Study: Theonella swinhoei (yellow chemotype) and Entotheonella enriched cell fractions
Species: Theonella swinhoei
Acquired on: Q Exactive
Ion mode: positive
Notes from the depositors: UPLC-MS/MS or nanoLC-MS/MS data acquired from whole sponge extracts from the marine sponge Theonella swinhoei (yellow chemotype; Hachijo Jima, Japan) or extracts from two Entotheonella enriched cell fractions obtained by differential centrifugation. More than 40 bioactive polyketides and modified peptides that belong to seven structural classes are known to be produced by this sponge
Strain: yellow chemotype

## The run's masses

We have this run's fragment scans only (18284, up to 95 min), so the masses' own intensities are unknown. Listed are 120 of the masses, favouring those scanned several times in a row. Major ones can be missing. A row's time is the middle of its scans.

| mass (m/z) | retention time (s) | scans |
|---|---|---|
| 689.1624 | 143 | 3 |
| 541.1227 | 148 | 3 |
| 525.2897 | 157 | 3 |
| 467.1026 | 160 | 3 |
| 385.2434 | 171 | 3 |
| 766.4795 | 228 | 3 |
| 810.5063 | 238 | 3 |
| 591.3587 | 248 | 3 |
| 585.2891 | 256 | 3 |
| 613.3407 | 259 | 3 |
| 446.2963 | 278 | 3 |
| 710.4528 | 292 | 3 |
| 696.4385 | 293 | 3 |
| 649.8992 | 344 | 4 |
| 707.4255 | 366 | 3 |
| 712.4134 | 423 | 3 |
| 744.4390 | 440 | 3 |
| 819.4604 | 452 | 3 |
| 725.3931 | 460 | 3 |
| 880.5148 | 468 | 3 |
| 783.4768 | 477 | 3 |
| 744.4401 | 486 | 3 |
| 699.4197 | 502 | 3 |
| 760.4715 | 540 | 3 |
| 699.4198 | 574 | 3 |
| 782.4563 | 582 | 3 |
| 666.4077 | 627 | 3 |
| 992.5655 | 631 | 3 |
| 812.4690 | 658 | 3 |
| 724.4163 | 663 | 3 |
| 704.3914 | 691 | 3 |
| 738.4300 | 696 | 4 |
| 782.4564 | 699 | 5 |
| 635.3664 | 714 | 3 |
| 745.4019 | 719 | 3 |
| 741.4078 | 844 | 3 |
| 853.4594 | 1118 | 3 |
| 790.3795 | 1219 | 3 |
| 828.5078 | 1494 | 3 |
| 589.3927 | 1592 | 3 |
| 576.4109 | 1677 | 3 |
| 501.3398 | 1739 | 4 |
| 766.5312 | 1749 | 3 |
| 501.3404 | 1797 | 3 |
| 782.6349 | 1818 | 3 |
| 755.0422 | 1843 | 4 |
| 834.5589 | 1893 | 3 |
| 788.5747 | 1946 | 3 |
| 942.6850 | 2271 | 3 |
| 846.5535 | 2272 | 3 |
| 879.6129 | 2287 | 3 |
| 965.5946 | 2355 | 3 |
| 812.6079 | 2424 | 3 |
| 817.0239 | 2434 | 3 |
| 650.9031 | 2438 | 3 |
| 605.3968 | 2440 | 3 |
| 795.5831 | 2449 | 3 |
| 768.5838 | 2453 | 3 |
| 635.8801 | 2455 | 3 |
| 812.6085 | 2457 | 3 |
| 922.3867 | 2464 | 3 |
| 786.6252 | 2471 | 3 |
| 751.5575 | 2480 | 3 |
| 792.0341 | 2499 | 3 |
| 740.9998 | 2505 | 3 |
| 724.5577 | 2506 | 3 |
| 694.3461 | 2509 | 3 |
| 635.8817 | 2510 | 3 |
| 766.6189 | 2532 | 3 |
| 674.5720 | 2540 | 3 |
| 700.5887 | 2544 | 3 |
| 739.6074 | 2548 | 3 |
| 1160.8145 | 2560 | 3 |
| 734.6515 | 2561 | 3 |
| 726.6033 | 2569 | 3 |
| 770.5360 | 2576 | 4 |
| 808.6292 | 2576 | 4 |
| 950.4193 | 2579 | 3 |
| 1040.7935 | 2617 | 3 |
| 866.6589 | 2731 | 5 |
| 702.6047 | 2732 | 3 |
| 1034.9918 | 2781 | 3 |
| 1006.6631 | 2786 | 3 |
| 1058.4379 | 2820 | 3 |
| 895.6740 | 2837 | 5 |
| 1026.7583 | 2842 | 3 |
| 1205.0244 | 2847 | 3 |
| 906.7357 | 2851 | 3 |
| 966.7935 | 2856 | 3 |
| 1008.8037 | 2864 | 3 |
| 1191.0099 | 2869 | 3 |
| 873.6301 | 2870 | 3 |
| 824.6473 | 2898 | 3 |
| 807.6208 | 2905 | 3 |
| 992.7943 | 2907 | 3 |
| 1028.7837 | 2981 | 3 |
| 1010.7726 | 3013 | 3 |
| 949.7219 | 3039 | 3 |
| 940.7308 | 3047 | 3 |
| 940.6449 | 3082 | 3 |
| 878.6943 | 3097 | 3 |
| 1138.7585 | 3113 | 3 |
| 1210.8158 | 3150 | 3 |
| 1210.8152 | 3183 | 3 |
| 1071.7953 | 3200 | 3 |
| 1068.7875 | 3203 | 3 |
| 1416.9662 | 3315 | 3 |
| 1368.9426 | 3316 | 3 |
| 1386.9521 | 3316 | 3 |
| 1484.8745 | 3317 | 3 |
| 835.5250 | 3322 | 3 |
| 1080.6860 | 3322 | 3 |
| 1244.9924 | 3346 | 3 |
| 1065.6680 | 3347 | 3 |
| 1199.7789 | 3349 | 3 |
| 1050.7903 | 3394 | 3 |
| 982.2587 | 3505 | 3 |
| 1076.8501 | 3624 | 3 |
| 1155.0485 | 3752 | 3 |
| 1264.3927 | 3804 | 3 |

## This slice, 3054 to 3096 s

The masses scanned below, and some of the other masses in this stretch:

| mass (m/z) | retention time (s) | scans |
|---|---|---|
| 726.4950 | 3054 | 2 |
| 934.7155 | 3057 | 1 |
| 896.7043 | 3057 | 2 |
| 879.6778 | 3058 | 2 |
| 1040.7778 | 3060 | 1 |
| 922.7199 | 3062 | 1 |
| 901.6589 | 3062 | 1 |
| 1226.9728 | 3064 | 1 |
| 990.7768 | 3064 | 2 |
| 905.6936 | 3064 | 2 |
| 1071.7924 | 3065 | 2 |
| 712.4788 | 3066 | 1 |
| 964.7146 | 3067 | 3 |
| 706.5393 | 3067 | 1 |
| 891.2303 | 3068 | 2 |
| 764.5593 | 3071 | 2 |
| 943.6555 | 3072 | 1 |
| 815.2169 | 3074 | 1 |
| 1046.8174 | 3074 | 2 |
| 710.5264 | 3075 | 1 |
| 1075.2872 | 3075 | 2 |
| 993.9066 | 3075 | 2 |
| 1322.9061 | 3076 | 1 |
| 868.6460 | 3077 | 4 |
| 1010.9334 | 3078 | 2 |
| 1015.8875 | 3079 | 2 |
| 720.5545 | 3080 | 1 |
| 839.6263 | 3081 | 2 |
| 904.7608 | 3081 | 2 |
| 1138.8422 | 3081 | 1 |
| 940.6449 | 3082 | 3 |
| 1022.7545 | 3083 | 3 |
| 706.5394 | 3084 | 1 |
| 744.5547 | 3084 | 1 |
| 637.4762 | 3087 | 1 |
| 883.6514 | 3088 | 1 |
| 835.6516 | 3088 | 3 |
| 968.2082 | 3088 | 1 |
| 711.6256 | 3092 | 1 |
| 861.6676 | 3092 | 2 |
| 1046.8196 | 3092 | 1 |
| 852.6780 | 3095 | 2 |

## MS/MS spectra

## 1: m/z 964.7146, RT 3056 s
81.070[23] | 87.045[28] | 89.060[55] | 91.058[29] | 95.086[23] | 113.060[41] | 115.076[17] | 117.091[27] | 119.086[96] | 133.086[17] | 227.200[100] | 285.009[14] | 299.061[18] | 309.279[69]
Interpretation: Tentative composition C48H102NO17+. The call may need more than this one scan. Estimated probability 0.60.
Peak formulas, by exact mass:
  m/z 81.070 C6H9+
  m/z 87.045 C4H7O2+
  m/z 89.060 C4H9O2+
  m/z 95.086 C7H11+
  m/z 113.060 C6H9O2+
  m/z 115.076 C6H11O2+
  m/z 117.091 C6H13O2+
  m/z 119.086 C9H11+
  m/z 227.200 C14H27O2+
  m/z 285.009 C7H9O12+
  m/z 309.279 C20H37O2+
Possible structures for C48H98O17 [M+NH4]+ (probability):
  CCCCCCCCCCOCC(C)OCC(C)OCC(C)OCC(C)OCC(C)OCC(C)OCCOCCOCCOCCOCCOCCOCCOCCOCCOCCO (in silico), p=0.10
  other, p=0.90

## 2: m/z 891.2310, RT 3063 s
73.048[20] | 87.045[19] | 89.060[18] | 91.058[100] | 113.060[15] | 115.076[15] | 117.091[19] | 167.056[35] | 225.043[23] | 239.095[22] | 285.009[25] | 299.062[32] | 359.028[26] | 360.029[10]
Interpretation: Reads as siloxane background ion. This scan alone may not settle the call. Estimated probability 0.92.

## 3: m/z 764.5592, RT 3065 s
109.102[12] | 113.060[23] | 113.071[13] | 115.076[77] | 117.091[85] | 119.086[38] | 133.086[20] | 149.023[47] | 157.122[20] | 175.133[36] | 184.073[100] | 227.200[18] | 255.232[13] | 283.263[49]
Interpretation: Lipid: PC O-36:6 (C44H78NO7P, [M+H]+). Only the total of carbons and double bonds is known.
Peak formulas, by exact mass:
  m/z 109.102 C8H13+
  m/z 113.060 C6H9O2+
  m/z 115.076 C6H11O2+
  m/z 117.091 C6H13O2+
  m/z 119.086 C9H11+
  m/z 157.122 C9H17O2+
  m/z 175.133 C9H19O3+
  m/z 184.073 C5H15NO4P+
  m/z 227.200 C14H27O2+
  m/z 255.232 C16H31O2+
  m/z 283.263 C18H35O2+

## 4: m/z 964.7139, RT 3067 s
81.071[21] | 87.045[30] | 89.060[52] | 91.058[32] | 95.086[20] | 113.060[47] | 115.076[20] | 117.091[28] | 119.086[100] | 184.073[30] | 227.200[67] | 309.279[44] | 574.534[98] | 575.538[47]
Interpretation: Small ions: 89.060 C4H9O2+, 87.045 C4H7O2+, 81.071 C6H9+. Commonly read as 89.060 (polyethylene glycol unit), though other structures fit.

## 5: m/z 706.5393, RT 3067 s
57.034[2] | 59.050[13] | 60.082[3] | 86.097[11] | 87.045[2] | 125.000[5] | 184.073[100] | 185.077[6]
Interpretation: Fragments are those of a phosphatidylcholine. Mass fits PC 30:0, C38H76NO8P, as [M+H]+. Sum composition; the individual chains are not resolved.
Peak formulas, by exact mass:
  m/z 59.050 C3H7O+
  m/z 86.097 C5H12N+
  m/z 125.000 C2H6O4P+
  m/z 184.073 C5H15NO4P+

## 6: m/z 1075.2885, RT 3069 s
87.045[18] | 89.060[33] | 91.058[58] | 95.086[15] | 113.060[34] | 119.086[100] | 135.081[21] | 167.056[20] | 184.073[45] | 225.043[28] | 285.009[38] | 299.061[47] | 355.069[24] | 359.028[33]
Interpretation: Small ions: 89.060 C4H9O2+, 87.045 C4H7O2+. Commonly read as 89.060 (polyethylene glycol unit), though other structures fit.

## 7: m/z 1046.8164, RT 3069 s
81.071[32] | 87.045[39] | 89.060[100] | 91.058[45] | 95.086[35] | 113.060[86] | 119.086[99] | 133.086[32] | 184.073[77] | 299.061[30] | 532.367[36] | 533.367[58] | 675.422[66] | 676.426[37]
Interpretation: Small ions: 89.060 C4H9O2+, 87.045 C4H7O2+, 81.071 C6H9+. Commonly read as 89.060 (polyethylene glycol unit), though other structures fit.

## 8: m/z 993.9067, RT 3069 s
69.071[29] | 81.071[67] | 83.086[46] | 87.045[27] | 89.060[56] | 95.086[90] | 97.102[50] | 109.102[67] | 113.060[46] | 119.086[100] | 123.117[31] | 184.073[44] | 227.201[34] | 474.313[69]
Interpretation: Small ions: 97.102 C7H13+, 89.060 C4H9O2+, 87.045 C4H7O2+, 83.086 C6H11+, 81.071 C6H9+, 69.071 C5H9+. Commonly read as 89.060 (polyethylene glycol unit), though other structures fit.

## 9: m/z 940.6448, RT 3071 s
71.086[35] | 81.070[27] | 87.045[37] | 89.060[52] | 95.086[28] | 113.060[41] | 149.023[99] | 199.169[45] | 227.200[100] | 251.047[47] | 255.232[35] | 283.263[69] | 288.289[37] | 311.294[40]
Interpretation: Small ions: 89.060 C4H9O2+, 87.045 C4H7O2+, 81.070 C6H9+, 71.086 C5H11+. Commonly read as 89.060 (polyethylene glycol unit), though other structures fit.

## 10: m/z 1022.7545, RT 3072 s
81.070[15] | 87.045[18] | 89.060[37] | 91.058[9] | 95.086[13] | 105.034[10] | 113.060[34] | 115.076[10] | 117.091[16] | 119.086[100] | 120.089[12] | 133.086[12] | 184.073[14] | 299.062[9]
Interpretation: Tentative composition C51H108NO18+. The call may need more than this one scan. Estimated probability 0.56.
Peak formulas, by exact mass:
  m/z 81.070 C6H9+
  m/z 87.045 C4H7O2+
  m/z 89.060 C4H9O2+
  m/z 95.086 C7H11+
  m/z 105.034 C7H5O+
  m/z 113.060 C6H9O2+
  m/z 115.076 C6H11O2+
  m/z 117.091 C6H13O2+
  m/z 119.086 C9H11+

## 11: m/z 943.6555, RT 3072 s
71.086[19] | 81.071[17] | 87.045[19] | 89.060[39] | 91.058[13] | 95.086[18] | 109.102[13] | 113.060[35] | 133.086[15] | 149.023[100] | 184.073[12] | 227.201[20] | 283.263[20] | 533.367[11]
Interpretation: Small ions: 89.060 C4H9O2+, 87.045 C4H7O2+, 81.071 C6H9+, 71.086 C5H11+. Commonly read as 89.060 (polyethylene glycol unit), though other structures fit.

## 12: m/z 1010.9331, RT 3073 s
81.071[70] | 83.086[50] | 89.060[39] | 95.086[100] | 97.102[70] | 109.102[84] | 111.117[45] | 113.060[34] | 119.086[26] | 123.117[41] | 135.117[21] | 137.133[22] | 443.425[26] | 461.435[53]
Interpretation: Small ions: 111.117 C8H15+, 97.102 C7H13+, 89.060 C4H9O2+, 83.086 C6H11+, 81.071 C6H9+. Commonly read as 89.060 (polyethylene glycol unit), though other structures fit.

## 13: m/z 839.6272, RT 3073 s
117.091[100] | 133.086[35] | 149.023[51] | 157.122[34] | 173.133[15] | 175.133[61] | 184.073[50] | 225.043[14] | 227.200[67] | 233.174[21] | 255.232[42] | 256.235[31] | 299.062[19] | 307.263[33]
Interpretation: Tentative composition C47H88N2O8P+. This ion alone may not settle the call. Estimated probability 0.79.
Peak formulas, by exact mass:
  m/z 117.091 C6H13O2+
  m/z 157.122 C9H17O2+
  m/z 173.133 C13H17+
  m/z 175.133 C9H19O3+
  m/z 184.073 C5H15NO4P+
  m/z 225.043 C9H10N2O3P+
  m/z 227.200 C14H27O2+
  m/z 233.174 C12H25O4+
  m/z 255.232 C16H31O2+

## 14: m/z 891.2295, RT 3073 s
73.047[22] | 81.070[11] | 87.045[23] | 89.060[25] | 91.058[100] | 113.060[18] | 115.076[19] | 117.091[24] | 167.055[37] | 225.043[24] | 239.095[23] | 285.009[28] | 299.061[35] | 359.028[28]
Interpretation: Small ions: 89.060 C4H9O2+, 87.045 C4H7O2+, 81.070 C6H9+. Commonly read as 89.060 (polyethylene glycol unit), though other structures fit.

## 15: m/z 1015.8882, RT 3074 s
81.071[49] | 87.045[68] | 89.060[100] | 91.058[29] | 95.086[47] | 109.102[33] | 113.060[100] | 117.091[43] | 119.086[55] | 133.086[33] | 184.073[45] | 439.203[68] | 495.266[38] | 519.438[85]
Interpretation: Small ions: 89.060 C4H9O2+, 87.045 C4H7O2+, 81.071 C6H9+. Commonly read as 89.060 (polyethylene glycol unit), though other structures fit.

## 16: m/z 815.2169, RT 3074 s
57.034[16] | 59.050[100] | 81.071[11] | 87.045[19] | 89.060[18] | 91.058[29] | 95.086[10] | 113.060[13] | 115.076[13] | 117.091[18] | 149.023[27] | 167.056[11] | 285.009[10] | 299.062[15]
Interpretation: Small ions: 89.060 C4H9O2+, 87.045 C4H7O2+, 81.071 C6H9+, 59.050 C3H7O+, 57.034 C3H5O+. Commonly read as 89.060 (polyethylene glycol unit), though other structures fit.

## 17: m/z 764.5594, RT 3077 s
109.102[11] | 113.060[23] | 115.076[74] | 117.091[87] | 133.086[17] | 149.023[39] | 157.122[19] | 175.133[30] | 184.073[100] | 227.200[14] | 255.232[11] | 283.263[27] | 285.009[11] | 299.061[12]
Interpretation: [M+H]+ of PC O-36:6, C44H78NO7P (rule-based lipid annotation).
Peak formulas, by exact mass:
  m/z 109.102 C8H13+
  m/z 113.060 C6H9O2+
  m/z 115.076 C6H11O2+
  m/z 117.091 C6H13O2+
  m/z 157.122 C9H17O2+
  m/z 175.133 C9H19O3+
  m/z 184.073 C5H15NO4P+
  m/z 227.200 C14H27O2+
  m/z 255.232 C16H31O2+
  m/z 283.263 C18H35O2+

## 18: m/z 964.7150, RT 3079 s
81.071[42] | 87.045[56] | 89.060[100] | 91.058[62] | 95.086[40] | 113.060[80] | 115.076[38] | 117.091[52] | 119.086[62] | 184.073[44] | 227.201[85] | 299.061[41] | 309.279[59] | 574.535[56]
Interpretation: Small ions: 89.060 C4H9O2+, 87.045 C4H7O2+, 81.071 C6H9+. Commonly read as 89.060 (polyethylene glycol unit), though other structures fit.

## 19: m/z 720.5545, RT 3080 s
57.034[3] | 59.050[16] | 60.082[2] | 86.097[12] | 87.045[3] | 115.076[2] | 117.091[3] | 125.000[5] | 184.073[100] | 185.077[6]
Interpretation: [M+H]+ of PC 31:0, C39H78NO8P (rule-based lipid annotation). Sum composition; the individual chains are not resolved.
Peak formulas, by exact mass:
  m/z 59.050 C3H7O+
  m/z 86.097 C5H12N+
  m/z 125.000 C2H6O4P+
  m/z 184.073 C5H15NO4P+

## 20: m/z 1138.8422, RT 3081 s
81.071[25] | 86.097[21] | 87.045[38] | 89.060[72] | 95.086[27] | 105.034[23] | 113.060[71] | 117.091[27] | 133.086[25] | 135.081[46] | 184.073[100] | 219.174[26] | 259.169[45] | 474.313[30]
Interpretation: Small ions: 89.060 C4H9O2+, 87.045 C4H7O2+, 86.097 C5H12N+, 81.071 C6H9+. Commonly read as 89.060 (polyethylene glycol unit), though other structures fit.

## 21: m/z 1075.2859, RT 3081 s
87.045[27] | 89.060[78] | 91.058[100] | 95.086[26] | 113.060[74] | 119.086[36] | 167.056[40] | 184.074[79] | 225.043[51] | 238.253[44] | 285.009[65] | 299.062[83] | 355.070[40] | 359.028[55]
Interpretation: Small ions: 89.060 C4H9O2+, 87.045 C4H7O2+. Commonly read as 89.060 (polyethylene glycol unit), though other structures fit.

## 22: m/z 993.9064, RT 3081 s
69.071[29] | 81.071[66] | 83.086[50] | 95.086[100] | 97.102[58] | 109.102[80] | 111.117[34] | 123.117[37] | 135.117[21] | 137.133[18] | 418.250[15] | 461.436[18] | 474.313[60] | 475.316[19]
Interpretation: Small ions: 111.117 C8H15+, 97.102 C7H13+, 83.086 C6H11+, 81.071 C6H9+, 69.071 C5H9+.

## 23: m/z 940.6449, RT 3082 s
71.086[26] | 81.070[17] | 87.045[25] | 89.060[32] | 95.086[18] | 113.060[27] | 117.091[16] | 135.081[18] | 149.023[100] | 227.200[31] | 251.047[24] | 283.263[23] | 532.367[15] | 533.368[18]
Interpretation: Small ions: 89.060 C4H9O2+, 87.045 C4H7O2+, 81.070 C6H9+, 71.086 C5H11+. Commonly read as 89.060 (polyethylene glycol unit), though other structures fit.

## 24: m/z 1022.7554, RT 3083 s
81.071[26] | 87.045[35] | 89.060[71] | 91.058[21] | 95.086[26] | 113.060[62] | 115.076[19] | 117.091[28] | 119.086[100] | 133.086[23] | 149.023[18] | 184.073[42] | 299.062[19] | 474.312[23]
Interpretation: Small ions: 89.060 C4H9O2+, 87.045 C4H7O2+, 81.071 C6H9+. Commonly read as 89.060 (polyethylene glycol unit), though other structures fit.

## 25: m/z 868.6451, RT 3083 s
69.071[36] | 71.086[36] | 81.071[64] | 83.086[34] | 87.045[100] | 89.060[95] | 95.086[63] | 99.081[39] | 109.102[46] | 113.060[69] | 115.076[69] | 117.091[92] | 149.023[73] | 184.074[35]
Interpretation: Small ions: 89.060 C4H9O2+, 87.045 C4H7O2+, 83.086 C6H11+, 81.071 C6H9+, 71.086 C5H11+, 69.071 C5H9+. Commonly read as 89.060 (polyethylene glycol unit), though other structures fit.

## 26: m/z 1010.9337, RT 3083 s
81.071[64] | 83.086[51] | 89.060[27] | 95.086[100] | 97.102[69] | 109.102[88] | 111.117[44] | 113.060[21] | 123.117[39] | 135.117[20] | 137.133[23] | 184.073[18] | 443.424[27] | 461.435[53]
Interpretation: Small ions: 111.117 C8H15+, 97.102 C7H13+, 89.060 C4H9O2+, 83.086 C6H11+, 81.071 C6H9+. Commonly read as 89.060 (polyethylene glycol unit), though other structures fit.

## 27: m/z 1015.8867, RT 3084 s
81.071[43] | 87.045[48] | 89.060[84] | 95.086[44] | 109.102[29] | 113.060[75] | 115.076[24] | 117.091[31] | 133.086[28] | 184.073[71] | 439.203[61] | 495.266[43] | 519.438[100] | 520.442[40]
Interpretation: Small ions: 89.060 C4H9O2+, 87.045 C4H7O2+, 81.071 C6H9+. Commonly read as 89.060 (polyethylene glycol unit), though other structures fit.

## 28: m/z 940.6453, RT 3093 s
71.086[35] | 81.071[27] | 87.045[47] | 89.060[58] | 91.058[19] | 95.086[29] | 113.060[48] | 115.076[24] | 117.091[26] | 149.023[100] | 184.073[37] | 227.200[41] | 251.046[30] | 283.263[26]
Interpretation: Small ions: 89.060 C4H9O2+, 87.045 C4H7O2+, 81.071 C6H9+, 71.086 C5H11+. Commonly read as 89.060 (polyethylene glycol unit), though other structures fit.

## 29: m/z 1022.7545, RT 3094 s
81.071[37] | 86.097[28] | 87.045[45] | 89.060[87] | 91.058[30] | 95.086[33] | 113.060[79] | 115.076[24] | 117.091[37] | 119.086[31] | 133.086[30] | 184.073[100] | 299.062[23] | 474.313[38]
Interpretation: Small ions: 89.060 C4H9O2+, 87.045 C4H7O2+, 86.097 C5H12N+, 81.071 C6H9+. Commonly read as 89.060 (polyethylene glycol unit), though other structures fit.

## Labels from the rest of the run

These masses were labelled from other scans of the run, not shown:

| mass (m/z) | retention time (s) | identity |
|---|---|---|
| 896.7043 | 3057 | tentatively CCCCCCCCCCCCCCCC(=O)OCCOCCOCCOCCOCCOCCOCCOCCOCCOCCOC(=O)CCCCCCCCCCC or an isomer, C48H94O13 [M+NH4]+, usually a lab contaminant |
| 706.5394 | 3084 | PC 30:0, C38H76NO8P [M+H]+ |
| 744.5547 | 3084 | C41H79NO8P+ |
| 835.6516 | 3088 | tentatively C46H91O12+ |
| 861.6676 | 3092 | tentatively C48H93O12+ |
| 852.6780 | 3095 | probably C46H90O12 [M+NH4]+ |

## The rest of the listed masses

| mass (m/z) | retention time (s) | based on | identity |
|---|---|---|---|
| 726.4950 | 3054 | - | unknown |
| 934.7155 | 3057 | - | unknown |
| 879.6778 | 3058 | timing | probably [M+H]+ of the molecule that gives 896.7043 (C48H94O13), usually a lab contaminant |
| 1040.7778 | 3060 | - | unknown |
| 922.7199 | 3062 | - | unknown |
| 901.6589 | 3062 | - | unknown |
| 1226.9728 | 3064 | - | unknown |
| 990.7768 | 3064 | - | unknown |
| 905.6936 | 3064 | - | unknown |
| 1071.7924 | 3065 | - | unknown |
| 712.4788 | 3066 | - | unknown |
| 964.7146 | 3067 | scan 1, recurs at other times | tentatively C48H102NO17+ (perhaps background, or a peak's tail) |
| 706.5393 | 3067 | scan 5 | PC 30:0, C38H76NO8P [M+H]+ |
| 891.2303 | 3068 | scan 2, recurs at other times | probably a siloxane background ion (perhaps background, or a peak's tail) |
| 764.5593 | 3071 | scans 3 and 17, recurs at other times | PC O-36:6, C44H78NO7P [M+H]+ (perhaps background, or a peak's tail) |
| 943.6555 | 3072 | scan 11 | unknown |
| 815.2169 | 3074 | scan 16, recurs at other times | unknown (perhaps background, or a peak's tail) |
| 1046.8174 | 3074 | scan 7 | unknown |
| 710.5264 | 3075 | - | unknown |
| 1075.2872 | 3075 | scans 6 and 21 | unknown |
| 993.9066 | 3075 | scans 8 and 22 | unknown |
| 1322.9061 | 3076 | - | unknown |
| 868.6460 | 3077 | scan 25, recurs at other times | unknown (perhaps background, or a peak's tail) |
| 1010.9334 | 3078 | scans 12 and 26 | unknown |
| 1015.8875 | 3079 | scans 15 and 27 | unknown |
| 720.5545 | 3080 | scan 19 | PC 31:0, C39H78NO8P [M+H]+ |
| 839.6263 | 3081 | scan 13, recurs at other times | tentatively C47H88N2O8P+ (perhaps background, or a peak's tail) |
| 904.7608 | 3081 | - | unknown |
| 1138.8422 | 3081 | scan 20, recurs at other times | unknown (perhaps background, or a peak's tail) |
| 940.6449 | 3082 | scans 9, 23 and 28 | unknown |
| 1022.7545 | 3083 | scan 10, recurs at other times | tentatively C51H108NO18+ (perhaps background, or a peak's tail) |
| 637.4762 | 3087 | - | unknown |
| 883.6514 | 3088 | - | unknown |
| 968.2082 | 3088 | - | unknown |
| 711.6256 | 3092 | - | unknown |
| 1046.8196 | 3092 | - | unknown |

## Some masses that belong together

- At 3057 s, 2 masses probably come from one molecule, tentatively CCCCCCCCCCCCCCCC(=O)OCCOCCOCCOCCOCCOCCOCCOCCOCCOCCOC(=O)CCCCCCCCCCC or an isomer (C48H94O13), usually a lab contaminant: 896.7043 [M+NH4]+ and 879.6778 [M+H]+.